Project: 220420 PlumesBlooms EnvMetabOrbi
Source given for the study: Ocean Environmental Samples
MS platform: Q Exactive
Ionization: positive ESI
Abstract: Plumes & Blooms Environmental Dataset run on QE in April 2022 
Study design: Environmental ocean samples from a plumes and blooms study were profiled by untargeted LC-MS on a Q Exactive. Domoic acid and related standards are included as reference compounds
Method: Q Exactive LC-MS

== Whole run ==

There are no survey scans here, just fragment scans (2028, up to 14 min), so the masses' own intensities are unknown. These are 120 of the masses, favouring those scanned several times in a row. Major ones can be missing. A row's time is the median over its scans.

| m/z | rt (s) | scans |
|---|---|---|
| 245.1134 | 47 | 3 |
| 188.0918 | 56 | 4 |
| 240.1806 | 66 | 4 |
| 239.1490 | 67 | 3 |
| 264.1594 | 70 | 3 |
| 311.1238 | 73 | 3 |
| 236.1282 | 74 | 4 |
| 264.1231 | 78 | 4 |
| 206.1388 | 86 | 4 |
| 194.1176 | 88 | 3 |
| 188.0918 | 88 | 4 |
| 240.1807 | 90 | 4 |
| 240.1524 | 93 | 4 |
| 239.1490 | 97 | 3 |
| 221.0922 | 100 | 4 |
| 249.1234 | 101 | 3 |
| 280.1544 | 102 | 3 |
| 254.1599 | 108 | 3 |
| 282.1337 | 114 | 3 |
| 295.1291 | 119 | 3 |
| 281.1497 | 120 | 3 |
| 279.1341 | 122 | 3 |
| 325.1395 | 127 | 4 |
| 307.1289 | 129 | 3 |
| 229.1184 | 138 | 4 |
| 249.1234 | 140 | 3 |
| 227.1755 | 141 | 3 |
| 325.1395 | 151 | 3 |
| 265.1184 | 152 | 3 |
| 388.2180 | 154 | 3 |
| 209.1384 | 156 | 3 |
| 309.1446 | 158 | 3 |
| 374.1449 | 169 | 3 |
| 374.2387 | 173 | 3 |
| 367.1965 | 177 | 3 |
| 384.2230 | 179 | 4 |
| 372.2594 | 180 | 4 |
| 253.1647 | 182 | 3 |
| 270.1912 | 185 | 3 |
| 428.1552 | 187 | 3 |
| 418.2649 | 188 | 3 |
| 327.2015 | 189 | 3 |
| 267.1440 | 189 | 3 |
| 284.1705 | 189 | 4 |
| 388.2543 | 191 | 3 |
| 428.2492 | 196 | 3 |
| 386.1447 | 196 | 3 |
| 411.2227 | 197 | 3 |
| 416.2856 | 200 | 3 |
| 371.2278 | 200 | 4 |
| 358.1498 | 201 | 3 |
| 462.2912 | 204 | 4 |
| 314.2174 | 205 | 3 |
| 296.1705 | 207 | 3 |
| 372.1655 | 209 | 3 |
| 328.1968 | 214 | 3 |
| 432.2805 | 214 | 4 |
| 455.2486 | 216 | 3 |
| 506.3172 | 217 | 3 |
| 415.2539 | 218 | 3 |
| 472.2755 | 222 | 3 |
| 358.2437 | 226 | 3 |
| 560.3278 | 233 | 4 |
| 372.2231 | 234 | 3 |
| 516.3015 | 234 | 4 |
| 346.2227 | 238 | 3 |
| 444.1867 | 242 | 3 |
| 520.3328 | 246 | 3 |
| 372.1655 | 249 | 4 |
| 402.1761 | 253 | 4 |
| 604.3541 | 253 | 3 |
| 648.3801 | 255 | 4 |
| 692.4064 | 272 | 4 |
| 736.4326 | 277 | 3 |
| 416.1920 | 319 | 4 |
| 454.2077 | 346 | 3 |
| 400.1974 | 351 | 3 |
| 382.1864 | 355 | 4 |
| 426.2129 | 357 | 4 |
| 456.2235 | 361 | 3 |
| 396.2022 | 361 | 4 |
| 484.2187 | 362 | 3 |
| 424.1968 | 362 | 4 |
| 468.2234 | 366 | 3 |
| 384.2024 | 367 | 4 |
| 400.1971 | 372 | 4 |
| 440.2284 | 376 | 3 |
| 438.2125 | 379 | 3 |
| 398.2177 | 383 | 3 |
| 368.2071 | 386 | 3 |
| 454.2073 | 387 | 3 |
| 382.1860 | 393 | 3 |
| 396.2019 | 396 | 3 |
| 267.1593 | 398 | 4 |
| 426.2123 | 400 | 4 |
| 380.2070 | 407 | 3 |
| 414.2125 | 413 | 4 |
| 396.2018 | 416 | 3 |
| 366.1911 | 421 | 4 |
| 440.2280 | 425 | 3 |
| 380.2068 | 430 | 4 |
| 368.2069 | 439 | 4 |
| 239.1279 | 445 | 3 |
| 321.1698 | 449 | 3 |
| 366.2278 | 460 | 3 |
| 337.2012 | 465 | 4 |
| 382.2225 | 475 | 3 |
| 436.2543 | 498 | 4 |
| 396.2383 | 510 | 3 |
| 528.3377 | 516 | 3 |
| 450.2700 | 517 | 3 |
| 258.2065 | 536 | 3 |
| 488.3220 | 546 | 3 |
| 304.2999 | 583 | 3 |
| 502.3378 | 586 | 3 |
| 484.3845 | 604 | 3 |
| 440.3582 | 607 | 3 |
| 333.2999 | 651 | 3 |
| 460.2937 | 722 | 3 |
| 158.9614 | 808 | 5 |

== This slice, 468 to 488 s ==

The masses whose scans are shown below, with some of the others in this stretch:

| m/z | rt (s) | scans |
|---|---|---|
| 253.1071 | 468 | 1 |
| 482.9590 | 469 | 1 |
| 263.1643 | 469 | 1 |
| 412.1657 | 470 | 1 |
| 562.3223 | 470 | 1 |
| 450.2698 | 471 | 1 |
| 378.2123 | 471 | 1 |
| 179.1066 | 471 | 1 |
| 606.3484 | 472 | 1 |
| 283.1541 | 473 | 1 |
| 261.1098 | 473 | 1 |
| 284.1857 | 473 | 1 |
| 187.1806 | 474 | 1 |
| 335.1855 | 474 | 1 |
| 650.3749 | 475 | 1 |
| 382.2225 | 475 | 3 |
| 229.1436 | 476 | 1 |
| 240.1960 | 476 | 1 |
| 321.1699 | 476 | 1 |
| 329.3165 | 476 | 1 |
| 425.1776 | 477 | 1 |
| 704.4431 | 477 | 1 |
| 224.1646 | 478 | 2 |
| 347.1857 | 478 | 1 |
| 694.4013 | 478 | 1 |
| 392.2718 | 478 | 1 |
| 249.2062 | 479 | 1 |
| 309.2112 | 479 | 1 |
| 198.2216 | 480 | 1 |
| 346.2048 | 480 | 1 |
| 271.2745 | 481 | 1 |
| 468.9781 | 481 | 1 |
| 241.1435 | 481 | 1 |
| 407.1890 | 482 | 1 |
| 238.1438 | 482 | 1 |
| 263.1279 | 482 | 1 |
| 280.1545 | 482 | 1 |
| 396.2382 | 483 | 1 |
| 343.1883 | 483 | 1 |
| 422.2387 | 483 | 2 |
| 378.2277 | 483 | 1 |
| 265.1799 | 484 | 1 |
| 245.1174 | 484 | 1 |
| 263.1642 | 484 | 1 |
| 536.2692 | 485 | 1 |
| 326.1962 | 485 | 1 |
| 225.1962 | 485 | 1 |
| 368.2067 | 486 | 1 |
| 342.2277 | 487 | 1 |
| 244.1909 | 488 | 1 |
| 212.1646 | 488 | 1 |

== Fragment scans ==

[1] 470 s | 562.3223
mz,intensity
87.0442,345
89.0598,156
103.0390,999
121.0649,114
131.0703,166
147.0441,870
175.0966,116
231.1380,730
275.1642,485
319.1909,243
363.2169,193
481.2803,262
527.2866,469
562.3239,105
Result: Likely formula C27H44O11 ([M+NH4]+, ion C27H48NO11+).
Peak assignments:
87.0442 C4H7O2+
89.0598 C4H9O2+
103.0390 C4H7O3+
121.0649 C8H9O+
131.0703 C6H11O3+
147.0441 C9H7O2+
175.0966 C8H15O4+
231.1380 C15H19O2+
275.1642 C17H23O3+
481.2803 C26H41O8+
527.2866 C27H43O10+ (H2O + NH3 lost)
562.3239 precursor

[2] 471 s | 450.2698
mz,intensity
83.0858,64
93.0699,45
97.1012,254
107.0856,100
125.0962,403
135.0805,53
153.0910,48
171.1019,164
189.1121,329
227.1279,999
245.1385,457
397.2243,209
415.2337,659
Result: Best ion formula, uncertain: C21H40NO9+.
Peak assignments:
83.0858 C6H11+
93.0699 C7H9+
97.1012 C7H13+
107.0856 C8H11+
125.0962 C8H13O+
135.0805 C9H11O+
153.0910 C9H13O2+
171.1019 C9H15O3+
189.1121 C9H17O4+
227.1279 C12H19O4+
245.1385 C12H21O5+
415.2337 C21H35O8+ (H2O + NH3 lost)

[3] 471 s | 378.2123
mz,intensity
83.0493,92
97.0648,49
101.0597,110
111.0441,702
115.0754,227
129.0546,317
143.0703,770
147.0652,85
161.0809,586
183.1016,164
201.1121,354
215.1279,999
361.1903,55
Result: Likely formula C17H28O8 ([M+NH4]+, ion C17H32NO8+). Likely class: Carboxylic acids and derivatives.
Possible structures for C17H28O8 [M+NH4]+ (probability):
COC(=O)CCCCC(=O)OCCCCOC(=O)CCCCC(=O)O (in silico): 7%
O=C(O)CCCCCC(=O)OCCCCOC(=O)CCCCC(=O)O (in silico): 4%
not listed: 89%
Peak assignments:
83.0493 C5H7O+
97.0648 C6H9O+
101.0597 C5H9O2+
111.0441 C6H7O2+
115.0754 C6H11O2+
129.0546 C6H9O3+
143.0703 C7H11O3+
147.0652 C6H11O4+
161.0809 C7H13O4+
183.1016 C10H15O3+
201.1121 C10H17O4+
215.1279 C11H19O4+

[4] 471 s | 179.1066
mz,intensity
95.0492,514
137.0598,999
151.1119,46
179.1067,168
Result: The ion is C11H15O2+.
Peak assignments:
95.0492 C6H7O+ (C5H8O lost)
137.0598 C8H9O2+ (C3H6 lost)
151.1119 C10H15O+ (CO lost)
179.1067 precursor

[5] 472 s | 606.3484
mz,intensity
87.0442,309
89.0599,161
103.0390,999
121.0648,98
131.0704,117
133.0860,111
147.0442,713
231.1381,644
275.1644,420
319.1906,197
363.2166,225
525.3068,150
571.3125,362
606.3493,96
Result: Likely formula C29H48O12 ([M+NH4]+, ion C29H52NO12+).
Peak assignments:
87.0442 C4H7O2+
89.0599 C4H9O2+
103.0390 C4H7O3+
121.0648 C8H9O+
131.0704 C6H11O3+
133.0860 C6H13O3+
147.0442 C9H7O2+
231.1381 C15H19O2+
275.1644 C17H23O3+
319.1906 C19H27O4+
525.3068 C28H45O9+
571.3125 C29H47O11+ (H2O + NH3 lost)
606.3493 precursor

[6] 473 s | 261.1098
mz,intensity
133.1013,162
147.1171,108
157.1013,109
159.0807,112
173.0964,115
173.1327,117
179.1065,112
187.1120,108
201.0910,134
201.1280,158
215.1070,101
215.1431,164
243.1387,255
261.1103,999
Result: Likely formula C13H18O4 ([M+Na]+, ion C13H18NaO4+).
Peak assignments:
133.1013 C10H13+
147.1171 C11H15+
157.1013 C12H13+
159.0807 C11H11O+
173.0964 C12H13O+
179.1065 C11H15O2+ (C2H3NaO2 lost)
187.1120 C13H15O+
201.0910 C13H13O2+
261.1103 precursor

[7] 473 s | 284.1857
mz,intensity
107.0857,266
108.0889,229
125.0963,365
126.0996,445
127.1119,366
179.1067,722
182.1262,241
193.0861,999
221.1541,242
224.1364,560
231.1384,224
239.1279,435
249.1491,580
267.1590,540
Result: Likely formula C15H22O4 ([M+NH4]+, ion C15H26NO4+).
Peak assignments:
107.0857 C8H11+
125.0963 C8H13O+
127.1119 C8H15O+
179.1067 C11H15O2+
221.1541 C14H21O2+ (CH5NO2 lost)
231.1384 C15H19O2+ (2 H2O + NH3 lost)
239.1279 C13H19O4+ (C2H7N lost)
249.1491 C15H21O3+ (H2O + NH3 lost)
267.1590 C15H23O4+ (NH3 lost)

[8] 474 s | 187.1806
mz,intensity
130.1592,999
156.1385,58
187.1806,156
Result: Likely formula C10H22N2O ([M+H]+, ion C10H23N2O+).
Possible structures for C10H22N2O [M+H]+ (probability):
1,1-dibutyl-3-methylurea, CCCCN(CCCC)C(=O)NC: 31%
not listed: 69%
Peak assignments:
130.1592 C8H20N+ (C2H3NO lost)
156.1385 C9H18NO+ (CH5N lost)
187.1806 precursor

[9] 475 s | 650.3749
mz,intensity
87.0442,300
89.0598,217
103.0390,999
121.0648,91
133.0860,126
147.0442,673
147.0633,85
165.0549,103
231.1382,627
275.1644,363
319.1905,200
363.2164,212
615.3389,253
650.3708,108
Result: Likely formula C31H52O13 ([M+NH4]+, ion C31H56NO13+).
Peak assignments:
87.0442 C4H7O2+
89.0598 C4H9O2+
103.0390 C4H7O3+
121.0648 C8H9O+
133.0860 C6H13O3+
147.0442 C9H7O2+
165.0549 C9H9O3+
231.1382 C15H19O2+
275.1644 C17H23O3+
319.1905 C19H27O4+
615.3389 C31H51O12+ (H2O + NH3 lost)
650.3708 precursor

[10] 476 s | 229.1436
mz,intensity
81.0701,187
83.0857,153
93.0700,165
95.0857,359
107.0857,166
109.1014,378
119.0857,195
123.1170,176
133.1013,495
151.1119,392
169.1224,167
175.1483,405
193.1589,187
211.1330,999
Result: The ion is C12H21O4+.
Peak assignments:
81.0701 C6H9+
83.0857 C6H11+
93.0700 C7H9+
95.0857 C7H11+
107.0857 C8H11+
109.1014 C8H13+
119.0857 C9H11+
123.1170 C9H15+
133.1013 C10H13+
151.1119 C10H15O+ (C2H6O3 lost)
169.1224 C10H17O2+ (C2H4O2 lost)
211.1330 C12H19O3+ (H2O lost)

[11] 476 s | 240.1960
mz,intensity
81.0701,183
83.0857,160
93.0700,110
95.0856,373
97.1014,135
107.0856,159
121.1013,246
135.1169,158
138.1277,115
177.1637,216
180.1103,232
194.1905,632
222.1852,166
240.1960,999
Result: The ion is C14H26NO2+.
Possible structures (probability):
14-amino-14-oxotetradecanoic acid, NC(=O)CCCCCCCCCCCCC(=O)O as [M+H-H2O]+ (in silico): 11%
azacyclopentadecane-2,15-dione, O=C1CCCCCCCCCCCCC(=O)N1 as [M+H]+: 9%
13-cyanotridecanoic acid, N#CCCCCCCCCCCCCC(=O)O as [M+H]+: 5%
not listed: 75%
Peak assignments:
81.0701 C6H9+
83.0857 C6H11+
93.0700 C7H9+
95.0856 C7H11+
97.1014 C7H13+
107.0856 C8H11+
121.1013 C9H13+
135.1169 C10H15+
138.1277 C9H16N+
177.1637 C13H21+ (CH5NO2 lost)
194.1905 C13H24N+ (CH2O2 lost)
222.1852 C14H24NO+ (H2O lost)
240.1960 precursor

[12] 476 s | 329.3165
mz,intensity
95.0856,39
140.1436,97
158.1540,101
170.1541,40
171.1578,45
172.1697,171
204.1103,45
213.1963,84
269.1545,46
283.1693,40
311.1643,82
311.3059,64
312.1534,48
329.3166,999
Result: Likely formula C19H40N2O2 ([M+H]+, ion C19H41N2O2+).
Peak assignments:
95.0856 C7H11+
140.1436 C9H18N+
158.1540 C9H20NO+
170.1541 C10H20NO+
172.1697 C10H22NO+
213.1963 C12H25N2O+
311.3059 C19H39N2O+ (H2O lost)
329.3166 precursor

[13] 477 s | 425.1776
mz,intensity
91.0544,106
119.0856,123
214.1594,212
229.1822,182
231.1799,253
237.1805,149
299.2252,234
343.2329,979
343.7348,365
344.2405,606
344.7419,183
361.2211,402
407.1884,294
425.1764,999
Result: Low-mass fragments fit 119.0856 C9H11+, 91.0544 C7H7+.

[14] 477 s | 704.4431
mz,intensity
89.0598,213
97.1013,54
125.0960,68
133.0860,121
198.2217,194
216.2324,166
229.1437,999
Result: Likely formula C32H62O15 ([M+NH4]+, ion C32H66NO15+).
Possible structures for C32H62O15 [M+NH4]+ (probability):
COC(=O)CCCCCCCC(=O)OCCOCCOCCOCCOCCOCCOCCOCCOCCOCCOCCO (in silico): 16%
not listed: 84%
Peak assignments:
89.0598 C4H9O2+
97.1013 C7H13+
125.0960 C8H13O+
133.0860 C6H13O3+
198.2217 C13H28N+
216.2324 C13H30NO+
229.1437 C12H21O4+

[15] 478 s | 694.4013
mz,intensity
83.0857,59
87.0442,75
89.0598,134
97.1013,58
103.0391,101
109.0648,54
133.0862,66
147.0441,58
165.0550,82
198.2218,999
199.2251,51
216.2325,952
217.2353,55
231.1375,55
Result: Best ion formula, uncertain: C33H60NO14+.
Peak assignments:
83.0857 C6H11+
87.0442 C4H7O2+
89.0598 C4H9O2+
97.1013 C7H13+
103.0391 C4H7O3+
109.0648 C7H9O+
133.0862 C6H13O3+
147.0441 C9H7O2+
165.0550 C9H9O3+
198.2218 C13H28N+
216.2325 C13H30NO+
231.1375 C15H19O2+

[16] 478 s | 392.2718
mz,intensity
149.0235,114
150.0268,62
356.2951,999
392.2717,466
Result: Neutral losses: HCl to 356.2951. Tentative formulas, best first: C24H39ClNO+ 0.11.

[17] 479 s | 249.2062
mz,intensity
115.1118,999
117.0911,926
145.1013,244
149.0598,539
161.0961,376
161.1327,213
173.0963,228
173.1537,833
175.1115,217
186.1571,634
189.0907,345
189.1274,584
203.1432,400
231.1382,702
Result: Best ion formula, uncertain: C13H29O4+. A better scan would help confirm this. Some main peaks are unassigned, so the spectrum may be mixed.

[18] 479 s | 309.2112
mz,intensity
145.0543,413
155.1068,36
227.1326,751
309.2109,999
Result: Best ion formula, uncertain: C16H29N4S+.
Possible structures for C16H28N4S [M+H]+ (probability):
CN(C)c1nsc(N(C2CCCCC2)C2CCCCC2)n1 (in silico): 14%
not listed: 86%
Peak assignments:
145.0543 C4H9N4S+
227.1326 C10H19N4S+ (C6H10 lost)
309.2109 precursor

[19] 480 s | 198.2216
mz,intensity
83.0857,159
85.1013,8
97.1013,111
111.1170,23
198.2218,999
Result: The ion is C13H28N+.
Peak assignments:
83.0857 C6H11+
85.1013 C6H13+
97.1013 C7H13+
111.1170 C8H15+ (C5H13N lost)
198.2218 precursor

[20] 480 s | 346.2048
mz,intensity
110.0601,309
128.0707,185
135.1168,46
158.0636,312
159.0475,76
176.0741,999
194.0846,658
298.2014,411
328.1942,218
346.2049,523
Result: Best ion formula, uncertain: C17H32NO4S+.
Peak assignments:
110.0601 C6H8NO+
128.0707 C6H10NO2+
135.1168 C10H15+
158.0636 C7H12NOS+
159.0475 C7H11O2S+
176.0741 C7H14NO2S+
194.0846 C7H16NO3S+
298.2014 C16H28NO4+ (CH4S lost)
328.1942 C17H30NO3S+ (H2O lost)
346.2049 precursor

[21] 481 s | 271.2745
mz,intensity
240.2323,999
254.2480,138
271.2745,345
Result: [M+H]+ of C16H34N2O; a weak lead is N-[3-(methylamino)propyl]dodecanamide, CCCCCCCCCCCC(=O)NCCCNC or something close to it.
Peak assignments:
240.2323 C15H30NO+ (CH5N lost)
254.2480 C16H32NO+ (NH3 lost)
271.2745 precursor

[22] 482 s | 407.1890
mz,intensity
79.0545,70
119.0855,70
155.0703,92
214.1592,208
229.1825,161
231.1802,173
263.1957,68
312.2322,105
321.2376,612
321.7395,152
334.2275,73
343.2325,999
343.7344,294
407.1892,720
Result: Low-mass fragments fit 155.0703 C8H11O3+, 119.0855 C9H11+, 79.0545 C6H7+.

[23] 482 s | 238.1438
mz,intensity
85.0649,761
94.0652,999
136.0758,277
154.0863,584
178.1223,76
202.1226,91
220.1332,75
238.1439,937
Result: The ion is C13H20NO3+.
Peak assignments:
85.0649 C5H9O+
94.0652 C6H8N+
136.0758 C8H10NO+
154.0863 C8H12NO2+ (C5H8O lost)
178.1223 C11H16NO+ (C2H4O2 lost)
202.1226 C13H16NO+ (2 H2O lost)
220.1332 C13H18NO2+ (H2O lost)
238.1439 precursor

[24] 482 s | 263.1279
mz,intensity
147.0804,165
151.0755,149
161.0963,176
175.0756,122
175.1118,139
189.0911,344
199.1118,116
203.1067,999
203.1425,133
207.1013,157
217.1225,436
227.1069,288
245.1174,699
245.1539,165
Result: The ion is C15H19O4+.
Peak assignments:
147.0804 C10H11O+
151.0755 C9H11O2+
161.0963 C11H13O+
175.0756 C11H11O2+ (C4H8O2 lost)
175.1118 C12H15O+ (C3H4O3 lost)
189.0911 C12H13O2+ (C3H6O2 lost)
199.1118 C14H15O+ (CH2O2 + H2O lost)
203.1067 C13H15O2+ (C2H4O2 lost)
207.1013 C12H15O3+ (C3H4O lost)
217.1225 C14H17O2+ (CH2O2 lost)
227.1069 C15H15O2+ (2 H2O lost)
245.1174 C15H17O3+ (H2O lost)

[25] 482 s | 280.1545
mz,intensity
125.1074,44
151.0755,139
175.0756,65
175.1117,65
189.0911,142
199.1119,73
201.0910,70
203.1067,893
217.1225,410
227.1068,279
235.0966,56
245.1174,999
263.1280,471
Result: Likely formula C15H18O4 ([M+NH4]+, ion C15H22NO4+).
Peak assignments:
151.0755 C9H11O2+
175.0756 C11H11O2+
175.1117 C12H15O+
189.0911 C12H13O2+ (C3H9NO2 lost)
199.1119 C14H15O+
201.0910 C13H13O2+
203.1067 C13H15O2+ (C2H7NO2 lost)
217.1225 C14H17O2+ (CH5NO2 lost)
227.1068 C15H15O2+ (2 H2O + NH3 lost)
235.0966 C13H15O4+ (C2H7N lost)
245.1174 C15H17O3+ (H2O + NH3 lost)
263.1280 C15H19O4+ (NH3 lost)

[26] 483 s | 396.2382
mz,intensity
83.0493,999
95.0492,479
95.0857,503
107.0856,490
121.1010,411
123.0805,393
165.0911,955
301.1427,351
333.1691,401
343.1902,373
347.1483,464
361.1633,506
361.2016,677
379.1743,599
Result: Likely formula C21H30O6 ([M+NH4]+, ion C21H34NO6+).
Peak assignments:
83.0493 C5H7O+
95.0492 C6H7O+
95.0857 C7H11+
107.0856 C8H11+
121.1010 C9H13+
123.0805 C8H11O+
165.0911 C10H13O2+
333.1691 C19H25O5+
343.1902 C21H27O4+ (2 H2O + NH3 lost)
361.2016 C21H29O5+ (H2O + NH3 lost)

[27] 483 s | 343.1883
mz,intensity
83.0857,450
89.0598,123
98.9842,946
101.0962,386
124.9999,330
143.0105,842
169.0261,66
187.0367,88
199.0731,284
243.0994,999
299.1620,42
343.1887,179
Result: [M+H]+ of C14H31O7P; best candidate, uncertain: bis(2-butoxyethyl) 2-hydroxyethyl phosphate, CCCCOCCOP(=O)(OCCO)OCCOCCCC. Likely class: Organic phosphoric acids and derivatives.
Possible structures for C14H31O7P [M+H]+ (probability):
bis(2-butoxyethyl) 2-hydroxyethyl phosphate, CCCCOCCOP(=O)(OCCO)OCCOCCCC: 63%
CCCCOCCOCCOP(=O)(O)OCCOCCCC (in silico): 5%
not listed: 32%
Peak assignments:
83.0857 C6H11+
89.0598 C4H9O2+
98.9842 H4O4P+
101.0962 C6H13O+
124.9999 C2H6O4P+
143.0105 C2H8O5P+
169.0261 C4H10O5P+
187.0367 C4H12O6P+
199.0731 C6H16O5P+
243.0994 C8H20O6P+
299.1620 C12H28O6P+ (C2H4O lost)
343.1887 precursor

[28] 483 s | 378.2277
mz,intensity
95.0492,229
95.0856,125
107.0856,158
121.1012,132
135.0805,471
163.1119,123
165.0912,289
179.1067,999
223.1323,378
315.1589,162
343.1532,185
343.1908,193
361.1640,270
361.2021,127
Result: [M+NH4]+ of C21H28O5; a weak lead is CC(C)(c1ccc(OCCO)cc1)c1ccc(OCCOCCO)cc1 or something close to it. Likely class: Benzene and substituted derivatives.
Possible structures for C21H28O5 [M+NH4]+ (probability):
CC(C)(c1ccc(OCCO)cc1)c1ccc(OCCOCCO)cc1: 24%
not listed: 76%
Peak assignments:
95.0492 C6H7O+
95.0856 C7H11+
107.0856 C8H11+
121.1012 C9H13+
135.0805 C9H11O+
163.1119 C11H15O+
165.0912 C10H13O2+
179.1067 C11H15O2+
223.1323 C13H19O3+
315.1589 C19H23O4+
343.1908 C21H27O4+ (H2O + NH3 lost)
361.2021 C21H29O5+ (NH3 lost)

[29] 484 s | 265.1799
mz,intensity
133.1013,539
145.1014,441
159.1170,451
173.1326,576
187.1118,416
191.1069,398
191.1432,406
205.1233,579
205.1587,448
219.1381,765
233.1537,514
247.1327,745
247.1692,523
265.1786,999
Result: The ion is C16H25O3+.
Peak assignments:
133.1013 C10H13+
145.1014 C11H13+
159.1170 C12H15+
173.1326 C13H17+ (C3H8O3 lost)
187.1118 C13H15O+
191.1069 C12H15O2+ (C4H10O lost)
191.1432 C13H19O+ (C3H6O2 lost)
205.1233 C13H17O2+ (C3H8O lost)
205.1587 C14H21O+ (C2H4O2 lost)
219.1381 C14H19O2+ (C2H6O lost)
233.1537 C15H21O2+ (CH4O lost)
247.1692 C16H23O2+ (H2O lost)
265.1786 precursor

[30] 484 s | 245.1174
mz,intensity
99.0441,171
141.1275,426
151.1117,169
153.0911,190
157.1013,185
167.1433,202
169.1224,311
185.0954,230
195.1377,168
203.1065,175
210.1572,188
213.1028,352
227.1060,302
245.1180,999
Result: The ion is C15H17O3+.
Peak assignments:
99.0441 C5H7O2+
153.0911 C9H13O2+ (C6H4O lost)
157.1013 C12H13+ (C3H4O3 lost)
185.0954 C13H13O+ (C2H4O2 lost)
203.1065 C13H15O2+ (C2H2O lost)
227.1060 C15H15O2+ (H2O lost)
245.1180 precursor

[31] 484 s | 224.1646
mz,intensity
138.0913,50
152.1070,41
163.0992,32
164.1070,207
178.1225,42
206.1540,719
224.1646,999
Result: Likely formula C13H21NO2 ([M+H]+, ion C13H22NO2+).
Peak assignments:
138.0913 C8H12NO+ (C5H10O lost)
152.1070 C9H14NO+ (C4H8O lost)
164.1070 C10H14NO+ (C3H8O lost)
178.1225 C11H16NO+ (C2H6O lost)
206.1540 C13H20NO+ (H2O lost)
224.1646 precursor

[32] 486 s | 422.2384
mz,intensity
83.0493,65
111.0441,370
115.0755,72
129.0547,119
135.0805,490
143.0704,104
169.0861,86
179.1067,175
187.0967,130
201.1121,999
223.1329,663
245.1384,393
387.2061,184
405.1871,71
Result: Likely formula C19H32O9 ([M+NH4]+, ion C19H36NO9+). A better scan would help confirm this.
Peak assignments:
83.0493 C5H7O+
111.0441 C6H7O2+
115.0755 C6H11O2+
129.0547 C6H9O3+
135.0805 C9H11O+
143.0704 C7H11O3+
169.0861 C9H13O3+
179.1067 C11H15O2+
187.0967 C9H15O4+
201.1121 C10H17O4+
223.1329 C13H19O3+
245.1384 C12H21O5+

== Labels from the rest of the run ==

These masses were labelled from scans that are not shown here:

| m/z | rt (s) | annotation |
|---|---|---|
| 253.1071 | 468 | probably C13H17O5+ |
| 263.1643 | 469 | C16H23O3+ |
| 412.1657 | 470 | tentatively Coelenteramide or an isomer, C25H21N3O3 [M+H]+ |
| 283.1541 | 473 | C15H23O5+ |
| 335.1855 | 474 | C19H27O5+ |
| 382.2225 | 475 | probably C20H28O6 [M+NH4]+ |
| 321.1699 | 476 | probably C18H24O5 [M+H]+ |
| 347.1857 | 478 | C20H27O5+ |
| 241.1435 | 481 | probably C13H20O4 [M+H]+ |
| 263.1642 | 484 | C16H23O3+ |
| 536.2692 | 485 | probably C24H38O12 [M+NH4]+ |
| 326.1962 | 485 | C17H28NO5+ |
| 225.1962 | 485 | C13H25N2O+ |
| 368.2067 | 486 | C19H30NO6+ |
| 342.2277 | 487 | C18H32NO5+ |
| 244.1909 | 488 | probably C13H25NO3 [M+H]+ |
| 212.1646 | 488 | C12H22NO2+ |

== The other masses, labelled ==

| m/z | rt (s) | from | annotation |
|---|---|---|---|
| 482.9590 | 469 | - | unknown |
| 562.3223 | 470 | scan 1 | probably C27H44O11 [M+NH4]+, in a PEG-type series, so probably a contaminant |
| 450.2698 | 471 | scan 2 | tentatively C21H40NO9+ |
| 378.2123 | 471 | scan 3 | probably C17H28O8 [M+NH4]+ |
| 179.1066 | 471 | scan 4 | C11H15O2+ |
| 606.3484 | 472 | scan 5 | probably C29H48O12 [M+NH4]+, in a PEG-type series, so probably a contaminant |
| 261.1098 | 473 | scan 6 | probably C13H18O4 [M+Na]+ |
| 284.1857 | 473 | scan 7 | probably C15H22O4 [M+NH4]+ |
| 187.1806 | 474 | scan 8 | probably C10H22N2O [M+H]+ |
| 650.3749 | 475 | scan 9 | probably C31H52O13 [M+NH4]+, in a PEG-type series, so probably a contaminant |
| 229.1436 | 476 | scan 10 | C12H21O4+ |
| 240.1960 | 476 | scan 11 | C14H26NO2+ |
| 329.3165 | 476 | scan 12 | probably C19H40N2O2 [M+H]+ |
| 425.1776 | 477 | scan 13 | unknown |
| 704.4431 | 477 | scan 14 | probably C32H62O15 [M+NH4]+ |
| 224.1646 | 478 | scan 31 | probably C13H21NO2 [M+H]+ |
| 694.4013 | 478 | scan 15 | tentatively C33H60NO14+, in a PEG-type series, so probably a contaminant |
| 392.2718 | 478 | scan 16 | unknown |
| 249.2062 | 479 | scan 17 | tentatively C13H29O4+ (the spectrum may be mixed) |
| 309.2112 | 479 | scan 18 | tentatively C16H29N4S+ |
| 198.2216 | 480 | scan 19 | C13H28N+ |
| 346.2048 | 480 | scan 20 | tentatively C17H32NO4S+ |
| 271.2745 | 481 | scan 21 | tentatively N-[3-(methylamino)propyl]dodecanamide or an isomer, C16H34N2O [M+H]+, usually a lab contaminant |
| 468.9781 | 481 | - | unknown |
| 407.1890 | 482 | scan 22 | unknown |
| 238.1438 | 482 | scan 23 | C13H20NO3+ |
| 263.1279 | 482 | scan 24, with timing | probably [M+H]+ of the molecule that gives 280.1545 (C15H18O4) |
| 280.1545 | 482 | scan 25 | probably C15H18O4 [M+NH4]+ |
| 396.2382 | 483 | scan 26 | probably C21H30O6 [M+NH4]+ |
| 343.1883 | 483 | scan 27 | tentatively bis(2-butoxyethyl) 2-hydroxyethyl phosphate, C14H31O7P [M+H]+, usually a lab contaminant |
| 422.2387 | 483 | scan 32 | probably C19H32O9 [M+NH4]+ |
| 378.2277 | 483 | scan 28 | tentatively CC(C)(c1ccc(OCCO)cc1)c1ccc(OCCOCCO)cc1 or an isomer, C21H28O5 [M+NH4]+, usually a lab contaminant |
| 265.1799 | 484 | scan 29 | C16H25O3+ |
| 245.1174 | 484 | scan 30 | C15H17O3+ |

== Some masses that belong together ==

- At 482 s, 2 masses probably come from one molecule, C15H18O4: 280.1545 [M+NH4]+ and 263.1279 [M+H]+.